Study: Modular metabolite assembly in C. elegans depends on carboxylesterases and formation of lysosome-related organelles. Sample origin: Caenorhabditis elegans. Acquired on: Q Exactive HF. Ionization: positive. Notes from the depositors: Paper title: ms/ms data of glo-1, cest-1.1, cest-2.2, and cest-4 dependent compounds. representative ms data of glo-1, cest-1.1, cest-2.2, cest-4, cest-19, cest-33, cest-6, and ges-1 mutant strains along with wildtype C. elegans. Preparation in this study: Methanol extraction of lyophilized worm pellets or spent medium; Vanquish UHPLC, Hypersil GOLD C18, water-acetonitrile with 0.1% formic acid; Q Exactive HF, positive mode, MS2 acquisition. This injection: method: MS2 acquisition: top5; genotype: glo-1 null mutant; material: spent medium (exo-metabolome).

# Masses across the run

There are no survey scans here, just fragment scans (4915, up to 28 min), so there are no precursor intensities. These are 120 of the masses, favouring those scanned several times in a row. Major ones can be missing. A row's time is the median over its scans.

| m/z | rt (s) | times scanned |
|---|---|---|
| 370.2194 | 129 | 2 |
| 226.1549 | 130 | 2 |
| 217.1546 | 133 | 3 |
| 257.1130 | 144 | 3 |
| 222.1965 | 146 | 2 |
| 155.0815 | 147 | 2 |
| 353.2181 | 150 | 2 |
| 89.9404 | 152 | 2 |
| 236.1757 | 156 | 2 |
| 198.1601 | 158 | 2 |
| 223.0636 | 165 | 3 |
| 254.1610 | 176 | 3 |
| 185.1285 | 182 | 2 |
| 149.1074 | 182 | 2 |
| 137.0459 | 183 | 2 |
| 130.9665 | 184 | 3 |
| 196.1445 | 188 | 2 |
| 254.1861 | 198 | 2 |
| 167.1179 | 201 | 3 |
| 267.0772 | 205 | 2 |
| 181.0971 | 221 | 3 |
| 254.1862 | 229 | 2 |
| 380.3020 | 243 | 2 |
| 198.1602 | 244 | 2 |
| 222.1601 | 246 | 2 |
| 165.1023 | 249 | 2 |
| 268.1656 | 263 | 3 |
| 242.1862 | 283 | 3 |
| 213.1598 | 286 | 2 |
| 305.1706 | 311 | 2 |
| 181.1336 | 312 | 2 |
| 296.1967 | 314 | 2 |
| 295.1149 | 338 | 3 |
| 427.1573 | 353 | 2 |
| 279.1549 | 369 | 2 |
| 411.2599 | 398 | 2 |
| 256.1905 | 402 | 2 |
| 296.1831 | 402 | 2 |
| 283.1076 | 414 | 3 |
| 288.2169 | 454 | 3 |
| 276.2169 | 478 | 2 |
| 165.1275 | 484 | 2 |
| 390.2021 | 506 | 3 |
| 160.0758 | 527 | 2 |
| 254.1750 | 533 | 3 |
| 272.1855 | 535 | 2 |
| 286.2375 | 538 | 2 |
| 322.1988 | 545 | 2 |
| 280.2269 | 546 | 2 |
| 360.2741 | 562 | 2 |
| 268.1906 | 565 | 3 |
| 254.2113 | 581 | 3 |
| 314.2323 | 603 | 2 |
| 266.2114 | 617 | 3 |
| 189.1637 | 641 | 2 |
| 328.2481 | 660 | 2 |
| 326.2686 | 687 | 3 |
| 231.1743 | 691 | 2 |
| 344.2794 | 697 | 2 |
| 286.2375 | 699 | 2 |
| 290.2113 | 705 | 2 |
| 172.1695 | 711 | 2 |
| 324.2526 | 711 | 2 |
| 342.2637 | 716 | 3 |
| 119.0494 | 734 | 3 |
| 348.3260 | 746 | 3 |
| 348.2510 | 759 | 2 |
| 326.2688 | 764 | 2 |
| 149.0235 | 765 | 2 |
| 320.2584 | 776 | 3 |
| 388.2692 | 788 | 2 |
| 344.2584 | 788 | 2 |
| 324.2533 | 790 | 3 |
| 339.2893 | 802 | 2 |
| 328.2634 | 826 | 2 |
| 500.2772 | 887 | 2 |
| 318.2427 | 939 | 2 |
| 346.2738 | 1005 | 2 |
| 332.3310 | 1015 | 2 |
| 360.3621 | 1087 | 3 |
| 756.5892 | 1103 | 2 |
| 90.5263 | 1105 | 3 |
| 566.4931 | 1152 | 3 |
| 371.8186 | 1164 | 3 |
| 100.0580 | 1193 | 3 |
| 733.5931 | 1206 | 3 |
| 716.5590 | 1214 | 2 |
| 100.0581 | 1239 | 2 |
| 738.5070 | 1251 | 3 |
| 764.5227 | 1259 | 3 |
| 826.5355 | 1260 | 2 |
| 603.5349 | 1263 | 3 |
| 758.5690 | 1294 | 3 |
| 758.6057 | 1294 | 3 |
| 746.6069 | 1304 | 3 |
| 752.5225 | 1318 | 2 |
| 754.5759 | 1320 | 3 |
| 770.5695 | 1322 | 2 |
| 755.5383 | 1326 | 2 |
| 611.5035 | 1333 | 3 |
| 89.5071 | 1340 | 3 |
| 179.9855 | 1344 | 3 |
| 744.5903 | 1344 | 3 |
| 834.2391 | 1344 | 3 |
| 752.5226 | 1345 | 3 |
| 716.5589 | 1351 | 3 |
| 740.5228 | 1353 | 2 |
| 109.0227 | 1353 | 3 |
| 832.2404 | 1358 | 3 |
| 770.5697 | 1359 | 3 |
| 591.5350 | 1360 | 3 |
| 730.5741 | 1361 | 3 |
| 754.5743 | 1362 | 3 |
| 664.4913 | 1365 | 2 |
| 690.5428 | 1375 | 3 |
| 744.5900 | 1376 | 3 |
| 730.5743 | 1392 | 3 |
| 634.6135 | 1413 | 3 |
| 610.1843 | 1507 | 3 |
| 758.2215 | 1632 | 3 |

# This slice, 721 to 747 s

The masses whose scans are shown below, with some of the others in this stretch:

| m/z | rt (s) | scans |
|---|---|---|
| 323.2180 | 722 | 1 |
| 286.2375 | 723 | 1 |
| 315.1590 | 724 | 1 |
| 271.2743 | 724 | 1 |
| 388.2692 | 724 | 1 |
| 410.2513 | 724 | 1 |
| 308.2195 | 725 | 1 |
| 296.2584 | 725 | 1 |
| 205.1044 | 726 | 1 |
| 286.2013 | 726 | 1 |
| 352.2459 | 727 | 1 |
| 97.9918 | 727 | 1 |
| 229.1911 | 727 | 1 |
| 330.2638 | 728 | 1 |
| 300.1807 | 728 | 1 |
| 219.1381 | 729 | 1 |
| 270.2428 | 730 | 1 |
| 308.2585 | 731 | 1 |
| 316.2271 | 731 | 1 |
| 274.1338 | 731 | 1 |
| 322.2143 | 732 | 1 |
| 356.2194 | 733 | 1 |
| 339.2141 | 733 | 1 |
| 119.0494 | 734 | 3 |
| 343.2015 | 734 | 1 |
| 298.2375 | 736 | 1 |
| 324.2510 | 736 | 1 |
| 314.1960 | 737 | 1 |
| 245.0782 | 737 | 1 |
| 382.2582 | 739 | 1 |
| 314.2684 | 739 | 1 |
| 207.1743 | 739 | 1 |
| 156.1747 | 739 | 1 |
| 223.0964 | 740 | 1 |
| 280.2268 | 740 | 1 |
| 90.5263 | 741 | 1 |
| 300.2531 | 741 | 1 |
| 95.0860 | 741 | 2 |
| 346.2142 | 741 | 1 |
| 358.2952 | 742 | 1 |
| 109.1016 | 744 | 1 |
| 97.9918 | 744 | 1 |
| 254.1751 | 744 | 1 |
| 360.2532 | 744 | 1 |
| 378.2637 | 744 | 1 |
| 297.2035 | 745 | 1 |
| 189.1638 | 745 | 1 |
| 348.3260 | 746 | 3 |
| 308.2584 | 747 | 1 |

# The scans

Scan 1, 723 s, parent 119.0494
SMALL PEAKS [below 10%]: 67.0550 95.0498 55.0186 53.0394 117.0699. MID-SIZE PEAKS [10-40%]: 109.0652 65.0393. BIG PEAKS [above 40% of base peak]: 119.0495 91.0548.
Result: Composition C8H7O+; not identified further. Estimated probability 1.00.
Peak formulas, by exact mass: 119.0495: C8H7O+ precursor; 91.0548: C7H7+; 65.0393: C5H5+

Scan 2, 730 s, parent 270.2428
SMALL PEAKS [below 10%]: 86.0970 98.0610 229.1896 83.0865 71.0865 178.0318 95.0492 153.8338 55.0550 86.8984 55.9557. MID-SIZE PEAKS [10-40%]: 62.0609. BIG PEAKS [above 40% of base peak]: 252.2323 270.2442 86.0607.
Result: Composition C16H32NO2+; not identified further. Estimated probability 0.98.
Peak formulas, by exact mass: 270.2442: C16H32NO2+ precursor; 252.2323: C16H30NO+; 98.0610: C5H8NO+; 86.0970: C5H12N+; 86.0607: C4H8NO+; 62.0609: C2H8NO+

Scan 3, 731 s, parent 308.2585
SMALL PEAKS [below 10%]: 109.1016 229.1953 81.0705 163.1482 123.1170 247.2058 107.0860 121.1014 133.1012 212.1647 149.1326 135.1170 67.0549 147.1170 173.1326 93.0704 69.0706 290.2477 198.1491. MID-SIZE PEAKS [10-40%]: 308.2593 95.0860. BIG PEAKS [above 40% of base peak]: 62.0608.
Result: N-acylethanolamine; NAE 17:3; C19H33NO2; [M+H]+.
Peak formulas, by exact mass: 308.2593: C19H34NO2+ precursor; 247.2058: C17H27O+; 229.1953: C17H25+; 163.1482: C12H19+; 123.1170: C9H15+; 121.1014: C9H13+; 109.1016: C8H13+; 107.0860: C8H11+; 95.0860: C7H11+; 81.0705: C6H9+; 62.0608: C2H8NO+

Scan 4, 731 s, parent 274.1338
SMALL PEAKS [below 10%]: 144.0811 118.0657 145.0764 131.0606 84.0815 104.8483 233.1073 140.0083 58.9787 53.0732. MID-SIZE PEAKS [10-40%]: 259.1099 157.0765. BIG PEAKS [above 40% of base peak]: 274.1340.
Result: Ion C18H16N3+, likely [M+H]+ of C18H15N3; structure open. Estimated probability 0.85.
Peak formulas, by exact mass: 274.1340: C18H16N3+ precursor; 157.0765: C10H9N2+; 145.0764: C9H9N2+; 144.0811: C10H10N+; 131.0606: C8H7N2+; 118.0657: C8H8N+

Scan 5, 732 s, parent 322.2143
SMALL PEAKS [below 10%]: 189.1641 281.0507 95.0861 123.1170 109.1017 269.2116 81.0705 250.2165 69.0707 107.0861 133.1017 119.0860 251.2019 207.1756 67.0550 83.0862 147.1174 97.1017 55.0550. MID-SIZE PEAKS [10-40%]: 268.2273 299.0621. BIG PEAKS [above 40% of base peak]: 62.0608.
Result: Formula candidates: C15H33NO4P+, score 0.51. Top candidate: [M+H]+ of C15H32NO4P. If C15H33NO4P+: assigned ions: 189.1641 C14H21+, 62.0608 C2H8NO+.

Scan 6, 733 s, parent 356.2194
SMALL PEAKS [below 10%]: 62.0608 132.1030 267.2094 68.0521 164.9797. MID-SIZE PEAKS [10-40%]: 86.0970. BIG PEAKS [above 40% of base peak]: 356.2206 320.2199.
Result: Tentative composition C20H31NNaO3+.

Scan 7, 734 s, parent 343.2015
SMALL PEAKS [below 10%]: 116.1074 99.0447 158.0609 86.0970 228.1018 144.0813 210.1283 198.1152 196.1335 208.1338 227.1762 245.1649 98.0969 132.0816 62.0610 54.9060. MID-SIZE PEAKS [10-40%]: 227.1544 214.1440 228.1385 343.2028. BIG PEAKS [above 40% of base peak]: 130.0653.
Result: Ion C20H27N2O3+, likely [M+H]+ of C20H26N2O3; structure open. Estimated probability 0.70.
Peak formulas, by exact mass: 343.2028: C20H27N2O3+ precursor; 228.1385: C15H18NO+; 227.1544: C15H19N2+; 214.1440: C11H20NO3+; 158.0609: C10H8NO+; 144.0813: C10H10N+; 130.0653: C9H8N+; 116.1074: C6H14NO+; 99.0447: C5H7O2+; 86.0970: C5H12N+

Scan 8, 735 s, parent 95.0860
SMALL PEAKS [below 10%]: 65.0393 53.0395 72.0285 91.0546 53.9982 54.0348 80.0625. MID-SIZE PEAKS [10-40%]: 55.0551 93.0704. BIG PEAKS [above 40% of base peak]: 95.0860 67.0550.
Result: Composition C7H11+; not identified further. Estimated probability 1.00.
Peak formulas, by exact mass: 95.0860: C7H11+ precursor; 67.0550: C5H7+; 65.0393: C5H5+; 55.0551: C4H7+; 53.0395: C4H5+
Chance of each structure for C7H12O [M+H-H2O]+: 2E,4Z-Heptadien-1-ol, CCC=CC=CCO, p=0.13; other, p=0.87

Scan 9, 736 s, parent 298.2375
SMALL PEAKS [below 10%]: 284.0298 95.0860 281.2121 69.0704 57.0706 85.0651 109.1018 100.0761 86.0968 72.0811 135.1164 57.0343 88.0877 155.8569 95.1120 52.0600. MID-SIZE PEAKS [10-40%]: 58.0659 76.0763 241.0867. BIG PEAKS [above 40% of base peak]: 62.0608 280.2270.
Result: Composition C17H32NO3+; not identified further. Estimated probability 0.97.
Peak formulas, by exact mass: 281.2121: C17H29O3+; 135.1164: C10H15+; 109.1018: C8H13+; 100.0761: C5H10NO+; 95.0860: C7H11+; 86.0968: C5H12N+; 85.0651: C5H9O+; 76.0763: C3H10NO+; 72.0811: C4H10N+; 69.0704: C5H9+; 62.0608: C2H8NO+; 58.0659: C3H8N+; 57.0706: C4H9+; 57.0343: C3H5O+

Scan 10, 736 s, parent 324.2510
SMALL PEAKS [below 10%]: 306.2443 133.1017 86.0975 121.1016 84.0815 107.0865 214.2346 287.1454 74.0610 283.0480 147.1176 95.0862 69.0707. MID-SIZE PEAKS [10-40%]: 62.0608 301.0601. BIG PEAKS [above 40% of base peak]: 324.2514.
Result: By mass alone: 121.1016 C9H13+, 107.0865 C8H11+, 95.0862 C7H11+, 84.0815 C5H10N+, 62.0608 C2H8NO+.

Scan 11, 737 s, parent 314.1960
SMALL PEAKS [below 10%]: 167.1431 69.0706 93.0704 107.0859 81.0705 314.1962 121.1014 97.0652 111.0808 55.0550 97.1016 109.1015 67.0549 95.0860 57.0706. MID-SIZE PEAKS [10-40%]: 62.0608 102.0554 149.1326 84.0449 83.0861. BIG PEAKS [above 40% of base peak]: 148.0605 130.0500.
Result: Composition C16H28NO5+; not identified further. Estimated probability 0.99.
Peak formulas, by exact mass: 314.1962: C16H28NO5+ precursor; 167.1431: C11H19O+; 149.1326: C11H17+; 148.0605: C5H10NO4+; 130.0500: C5H8NO3+; 121.1014: C9H13+; 107.0859: C8H11+; 102.0554: C4H8NO2+; 93.0704: C7H9+; 84.0449: C4H6NO+; 83.0861: C6H11+; 81.0705: C6H9+; 69.0706: C5H9+; 62.0608: C2H8NO+

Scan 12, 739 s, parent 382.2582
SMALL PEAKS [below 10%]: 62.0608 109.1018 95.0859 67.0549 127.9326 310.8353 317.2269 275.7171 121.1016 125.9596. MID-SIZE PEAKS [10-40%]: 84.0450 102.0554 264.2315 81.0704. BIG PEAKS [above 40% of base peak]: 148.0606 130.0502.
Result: Ion C21H36NO5+, likely [M+H]+ of C21H35NO5; structure open. Estimated probability 0.90.
Peak formulas, by exact mass: 148.0606: C5H10NO4+; 130.0502: C5H8NO3+; 121.1016: C9H13+; 109.1018: C8H13+; 102.0554: C4H8NO2+; 95.0859: C7H11+; 84.0450: C4H6NO+; 81.0704: C6H9+; 67.0549: C5H7+; 62.0608: C2H8NO+

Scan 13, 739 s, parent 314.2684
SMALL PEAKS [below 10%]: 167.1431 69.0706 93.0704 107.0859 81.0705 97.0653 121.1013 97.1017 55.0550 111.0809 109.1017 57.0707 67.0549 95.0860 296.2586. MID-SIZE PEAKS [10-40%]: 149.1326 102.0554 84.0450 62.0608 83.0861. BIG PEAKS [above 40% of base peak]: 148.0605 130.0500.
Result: By mass alone: 130.0500 C5H8NO3+, 107.0859 C8H11+, 102.0554 C4H8NO2+, 93.0704 C7H9+, 84.0450 C4H6NO+, 83.0861 C6H11+, 81.0705 C6H9+, 69.0706 C5H9+, 62.0608 C2H8NO+.

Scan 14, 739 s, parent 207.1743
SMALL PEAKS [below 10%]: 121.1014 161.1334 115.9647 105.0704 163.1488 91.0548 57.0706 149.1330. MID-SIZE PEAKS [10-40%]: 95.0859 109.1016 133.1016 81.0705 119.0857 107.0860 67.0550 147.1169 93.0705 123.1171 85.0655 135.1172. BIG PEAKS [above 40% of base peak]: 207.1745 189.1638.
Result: Composition C14H23O+; not identified further. Estimated probability 1.00.
Peak formulas, by exact mass: 207.1745: C14H23O+ precursor; 189.1638: C14H21+; 163.1488: C12H19+; 161.1334: C12H17+; 149.1330: C11H17+; 147.1169: C11H15+; 135.1172: C10H15+; 133.1016: C10H13+; 123.1171: C9H15+; 121.1014: C9H13+; 119.0857: C9H11+; 109.1016: C8H13+; 107.0860: C8H11+; 105.0704: C8H9+; 95.0859: C7H11+; 93.0705: C7H9+; 91.0548: C7H7+; 85.0655: C5H9O+; 81.0705: C6H9+; 67.0550: C5H7+; 57.0706: C4H9+

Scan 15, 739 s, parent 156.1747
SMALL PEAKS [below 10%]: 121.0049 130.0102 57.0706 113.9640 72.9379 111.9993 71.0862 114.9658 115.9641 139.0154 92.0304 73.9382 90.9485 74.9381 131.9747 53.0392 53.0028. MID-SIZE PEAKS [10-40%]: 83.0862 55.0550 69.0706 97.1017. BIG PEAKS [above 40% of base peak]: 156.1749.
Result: Composition C10H22N+; not identified further. Estimated probability 1.00.
Peak formulas, by exact mass: 156.1749: C10H22N+ precursor; 97.1017: C7H13+; 83.0862: C6H11+; 71.0862: C5H11+; 69.0706: C5H9+; 57.0706: C4H9+; 55.0550: C4H7+

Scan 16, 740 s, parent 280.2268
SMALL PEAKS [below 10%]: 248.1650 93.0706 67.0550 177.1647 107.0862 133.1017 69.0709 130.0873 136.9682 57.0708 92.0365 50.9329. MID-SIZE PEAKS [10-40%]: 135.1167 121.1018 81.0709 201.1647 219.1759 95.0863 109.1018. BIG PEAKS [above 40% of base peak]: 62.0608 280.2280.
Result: NAE 15:3, C17H29NO2, [M+H]+; N-acylethanolamine by its class-specific fragments. Double-bond position and branching are not determined.
Peak formulas, by exact mass: 280.2280: C17H30NO2+ precursor; 219.1759: C15H23O+; 201.1647: C15H21+; 177.1647: C13H21+; 135.1167: C10H15+; 133.1017: C10H13+; 130.0873: C6H12NO2+; 121.1018: C9H13+; 109.1018: C8H13+; 107.0862: C8H11+; 95.0863: C7H11+; 93.0706: C7H9+; 81.0709: C6H9+; 69.0709: C5H9+; 67.0550: C5H7+; 62.0608: C2H8NO+; 57.0708: C4H9+

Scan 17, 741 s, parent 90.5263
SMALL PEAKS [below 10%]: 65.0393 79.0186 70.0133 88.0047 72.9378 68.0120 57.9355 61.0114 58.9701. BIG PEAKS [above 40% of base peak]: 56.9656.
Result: No annotation.

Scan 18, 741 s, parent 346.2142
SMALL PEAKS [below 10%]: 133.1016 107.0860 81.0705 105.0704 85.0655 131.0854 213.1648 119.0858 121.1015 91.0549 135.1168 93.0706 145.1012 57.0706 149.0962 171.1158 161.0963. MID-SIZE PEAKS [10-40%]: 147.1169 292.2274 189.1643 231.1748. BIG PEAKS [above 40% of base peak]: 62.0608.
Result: Tentative composition C19H33KNO2+. Another ion of the same compound would help confirm this. Estimated probability 0.68.
Peak formulas, by exact mass: 231.1748: C16H23O+; 213.1648: C16H21+; 189.1643: C14H21+; 149.0962: C10H13O+; 147.1169: C11H15+; 145.1012: C11H13+; 135.1168: C10H15+; 133.1016: C10H13+; 131.0854: C10H11+; 121.1015: C9H13+; 119.0858: C9H11+; 107.0860: C8H11+; 105.0704: C8H9+; 93.0706: C7H9+; 91.0549: C7H7+; 85.0655: C5H9O+; 81.0705: C6H9+; 62.0608: C2H8NO+; 57.0706: C4H9+

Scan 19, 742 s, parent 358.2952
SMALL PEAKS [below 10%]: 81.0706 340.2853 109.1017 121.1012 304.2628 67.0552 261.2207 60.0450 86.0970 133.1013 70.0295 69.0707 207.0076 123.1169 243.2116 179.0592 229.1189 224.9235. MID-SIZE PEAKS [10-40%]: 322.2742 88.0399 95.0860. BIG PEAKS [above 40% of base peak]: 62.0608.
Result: Composition C20H40NO4+; not identified further. Estimated probability 0.99. Likely class: Organonitrogen compounds.
Peak formulas, by exact mass: 340.2853: C20H38NO3+; 121.1012: C9H13+; 109.1017: C8H13+; 95.0860: C7H11+; 88.0399: C3H6NO2+; 81.0706: C6H9+; 62.0608: C2H8NO+

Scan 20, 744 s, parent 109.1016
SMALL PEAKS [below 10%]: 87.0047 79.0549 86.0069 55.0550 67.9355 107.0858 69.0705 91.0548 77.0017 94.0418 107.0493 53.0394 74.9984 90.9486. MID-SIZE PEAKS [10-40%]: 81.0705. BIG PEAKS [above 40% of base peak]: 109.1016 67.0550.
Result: Composition C8H13+; not identified further. Estimated probability 1.00.
Peak formulas, by exact mass: 109.1016: C8H13+ precursor; 81.0705: C6H9+; 79.0549: C6H7+; 67.0550: C5H7+; 55.0550: C4H7+

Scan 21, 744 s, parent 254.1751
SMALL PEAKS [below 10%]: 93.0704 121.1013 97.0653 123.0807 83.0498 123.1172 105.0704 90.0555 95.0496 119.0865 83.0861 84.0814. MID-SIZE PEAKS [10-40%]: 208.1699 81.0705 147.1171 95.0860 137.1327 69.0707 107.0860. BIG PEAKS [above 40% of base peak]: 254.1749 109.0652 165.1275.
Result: Composition C14H24NO3+; not identified further. Estimated probability 1.00.
Peak formulas, by exact mass: 254.1749: C14H24NO3+ precursor; 208.1699: C13H22NO+; 165.1275: C11H17O+; 147.1171: C11H15+; 137.1327: C10H17+; 123.1172: C9H15+; 123.0807: C8H11O+; 121.1013: C9H13+; 119.0865: C9H11+; 109.0652: C7H9O+; 107.0860: C8H11+; 105.0704: C8H9+; 97.0653: C6H9O+; 95.0860: C7H11+; 95.0496: C6H7O+; 93.0704: C7H9+; 90.0555: C3H8NO2+; 84.0814: C5H10N+; 83.0861: C6H11+; 83.0498: C5H7O+; 81.0705: C6H9+; 69.0707: C5H9+

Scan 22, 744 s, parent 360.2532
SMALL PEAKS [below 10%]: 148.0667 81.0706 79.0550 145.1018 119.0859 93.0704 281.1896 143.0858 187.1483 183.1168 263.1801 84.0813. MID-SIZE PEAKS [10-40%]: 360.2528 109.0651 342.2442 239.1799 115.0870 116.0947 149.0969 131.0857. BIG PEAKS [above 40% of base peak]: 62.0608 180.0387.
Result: Composition C22H34NO3+; not identified further. Estimated probability 1.00.
Peak formulas, by exact mass: 360.2528: C22H34NO3+ precursor; 342.2442: C22H32NO2+; 263.1801: C20H23+; 239.1799: C18H23+; 187.1483: C14H19+; 183.1168: C14H15+; 149.0969: C10H13O+; 145.1018: C11H13+; 143.0858: C11H11+; 131.0857: C10H11+; 119.0859: C9H11+; 109.0651: C7H9O+; 93.0704: C7H9+; 84.0813: C5H10N+; 81.0706: C6H9+; 79.0550: C6H7+; 62.0608: C2H8NO+

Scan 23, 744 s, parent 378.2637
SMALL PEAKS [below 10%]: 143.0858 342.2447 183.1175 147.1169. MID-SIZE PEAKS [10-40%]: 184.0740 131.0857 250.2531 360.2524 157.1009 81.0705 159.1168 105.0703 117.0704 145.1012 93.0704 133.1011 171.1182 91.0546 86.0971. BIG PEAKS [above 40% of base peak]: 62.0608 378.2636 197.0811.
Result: Composition C22H36NO4+; not identified further. Estimated probability 0.99.
Peak formulas, by exact mass: 378.2636: C22H36NO4+ precursor; 342.2447: C22H32NO2+; 250.2531: C17H32N+; 197.0811: C10H13O4+; 183.1175: C14H15+; 171.1182: C13H15+; 159.1168: C12H15+; 157.1009: C12H13+; 147.1169: C11H15+; 145.1012: C11H13+; 143.0858: C11H11+; 133.1011: C10H13+; 131.0857: C10H11+; 117.0704: C9H9+; 105.0703: C8H9+; 93.0704: C7H9+; 91.0546: C7H7+; 86.0971: C5H12N+; 81.0705: C6H9+; 62.0608: C2H8NO+

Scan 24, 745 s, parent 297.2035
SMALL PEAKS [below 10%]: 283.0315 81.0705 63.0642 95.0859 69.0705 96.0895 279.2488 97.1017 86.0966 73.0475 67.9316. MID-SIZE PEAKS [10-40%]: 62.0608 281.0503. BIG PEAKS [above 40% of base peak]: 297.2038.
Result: By mass alone: 97.1017 C7H13+, 95.0859 C7H11+, 86.0966 C5H12N+, 81.0705 C6H9+, 69.0705 C5H9+, 62.0608 C2H8NO+.

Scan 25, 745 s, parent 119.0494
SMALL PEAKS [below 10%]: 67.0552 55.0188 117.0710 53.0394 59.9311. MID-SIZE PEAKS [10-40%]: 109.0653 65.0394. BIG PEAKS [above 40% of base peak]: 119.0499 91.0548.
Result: Composition C8H7O+; not identified further. Estimated probability 1.00.
Peak formulas, by exact mass: 119.0499: C8H7O+ precursor; 91.0548: C7H7+; 65.0394: C5H5+

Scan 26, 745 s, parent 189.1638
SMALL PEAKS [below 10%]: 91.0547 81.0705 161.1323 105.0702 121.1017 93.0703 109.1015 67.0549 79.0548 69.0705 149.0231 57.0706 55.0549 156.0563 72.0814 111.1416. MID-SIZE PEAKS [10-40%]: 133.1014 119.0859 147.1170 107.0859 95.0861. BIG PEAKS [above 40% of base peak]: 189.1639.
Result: Composition C14H21+; not identified further. Estimated probability 1.00.
Peak formulas, by exact mass: 189.1639: C14H21+ precursor; 161.1323: C12H17+; 147.1170: C11H15+; 133.1014: C10H13+; 121.1017: C9H13+; 119.0859: C9H11+; 109.1015: C8H13+; 107.0859: C8H11+; 105.0702: C8H9+; 95.0861: C7H11+; 93.0703: C7H9+; 91.0547: C7H7+; 81.0705: C6H9+; 79.0548: C6H7+; 69.0705: C5H9+; 67.0549: C5H7+; 57.0706: C4H9+; 55.0549: C4H7+

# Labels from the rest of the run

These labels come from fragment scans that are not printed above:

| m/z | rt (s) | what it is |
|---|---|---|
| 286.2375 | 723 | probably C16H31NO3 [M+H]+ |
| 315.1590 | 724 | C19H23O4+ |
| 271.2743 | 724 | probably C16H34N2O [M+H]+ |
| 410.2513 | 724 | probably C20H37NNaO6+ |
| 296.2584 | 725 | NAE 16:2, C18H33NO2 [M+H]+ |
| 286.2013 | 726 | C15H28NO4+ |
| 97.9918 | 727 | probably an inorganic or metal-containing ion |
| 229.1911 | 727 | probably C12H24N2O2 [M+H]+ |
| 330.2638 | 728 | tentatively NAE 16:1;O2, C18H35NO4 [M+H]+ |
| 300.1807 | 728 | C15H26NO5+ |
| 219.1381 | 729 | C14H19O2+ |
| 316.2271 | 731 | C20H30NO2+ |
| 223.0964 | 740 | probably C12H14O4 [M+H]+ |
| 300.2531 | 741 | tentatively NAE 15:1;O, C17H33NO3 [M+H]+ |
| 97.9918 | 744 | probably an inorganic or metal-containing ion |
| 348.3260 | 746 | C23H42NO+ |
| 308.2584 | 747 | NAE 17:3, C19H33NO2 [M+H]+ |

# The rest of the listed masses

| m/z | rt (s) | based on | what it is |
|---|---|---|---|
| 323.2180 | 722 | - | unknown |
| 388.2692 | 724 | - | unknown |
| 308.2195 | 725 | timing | probably [M+Na]+ of the molecule that gives 286.2375 (C16H31NO3) |
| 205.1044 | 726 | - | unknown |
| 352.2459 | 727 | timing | probably [M+Na]+ of the molecule that gives 330.2638 (tentatively NAE 16:1;O2) |
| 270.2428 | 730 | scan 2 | C16H32NO2+ |
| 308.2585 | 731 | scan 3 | NAE 17:3, C19H33NO2 [M+H]+ |
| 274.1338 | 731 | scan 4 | probably C18H15N3 [M+H]+ |
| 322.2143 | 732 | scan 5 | unknown |
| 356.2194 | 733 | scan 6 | tentatively C20H31NNaO3+ |
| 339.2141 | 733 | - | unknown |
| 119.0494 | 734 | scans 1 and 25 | C8H7O+ |
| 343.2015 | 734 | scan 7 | probably C20H26N2O3 [M+H]+ |
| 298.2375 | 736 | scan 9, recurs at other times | C17H32NO3+ (perhaps background, or a peak's tail) |
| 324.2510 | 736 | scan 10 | unknown |
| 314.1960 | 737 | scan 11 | C16H28NO5+ |
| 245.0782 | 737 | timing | probably [M+Na]+ of the molecule that gives 223.0964 (C12H14O4) |
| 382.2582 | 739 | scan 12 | probably C21H35NO5 [M+H]+ |
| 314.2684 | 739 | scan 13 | unknown |
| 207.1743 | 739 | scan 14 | C14H23O+ |
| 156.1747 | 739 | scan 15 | C10H22N+ |
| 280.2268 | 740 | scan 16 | NAE 15:3, C17H29NO2 [M+H]+ |
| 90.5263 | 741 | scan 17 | unknown |
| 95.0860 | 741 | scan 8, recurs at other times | C7H11+ (perhaps background, or a peak's tail) |
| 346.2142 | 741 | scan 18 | tentatively C19H33KNO2+ |
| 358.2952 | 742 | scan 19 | C20H40NO4+ |
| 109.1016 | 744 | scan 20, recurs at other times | C8H13+ (perhaps background, or a peak's tail) |
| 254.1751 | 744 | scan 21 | C14H24NO3+ |
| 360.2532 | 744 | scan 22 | C22H34NO3+ |
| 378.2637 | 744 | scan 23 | C22H36NO4+ |
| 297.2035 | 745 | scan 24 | unknown |
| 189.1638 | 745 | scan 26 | C14H21+ |

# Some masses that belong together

- At 723 s, 2 masses probably come from one molecule, C16H31NO3: 286.2375 [M+H]+ and 308.2195 [M+Na]+.
- At 728 s, 2 masses probably come from one molecule, tentatively NAE 16:1;O2 (C18H35NO4): 330.2638 [M+H]+ and 352.2459 [M+Na]+.
- At 740 s, 2 masses probably come from one molecule, C12H14O4: 223.0964 [M+H]+ and 245.0782 [M+Na]+.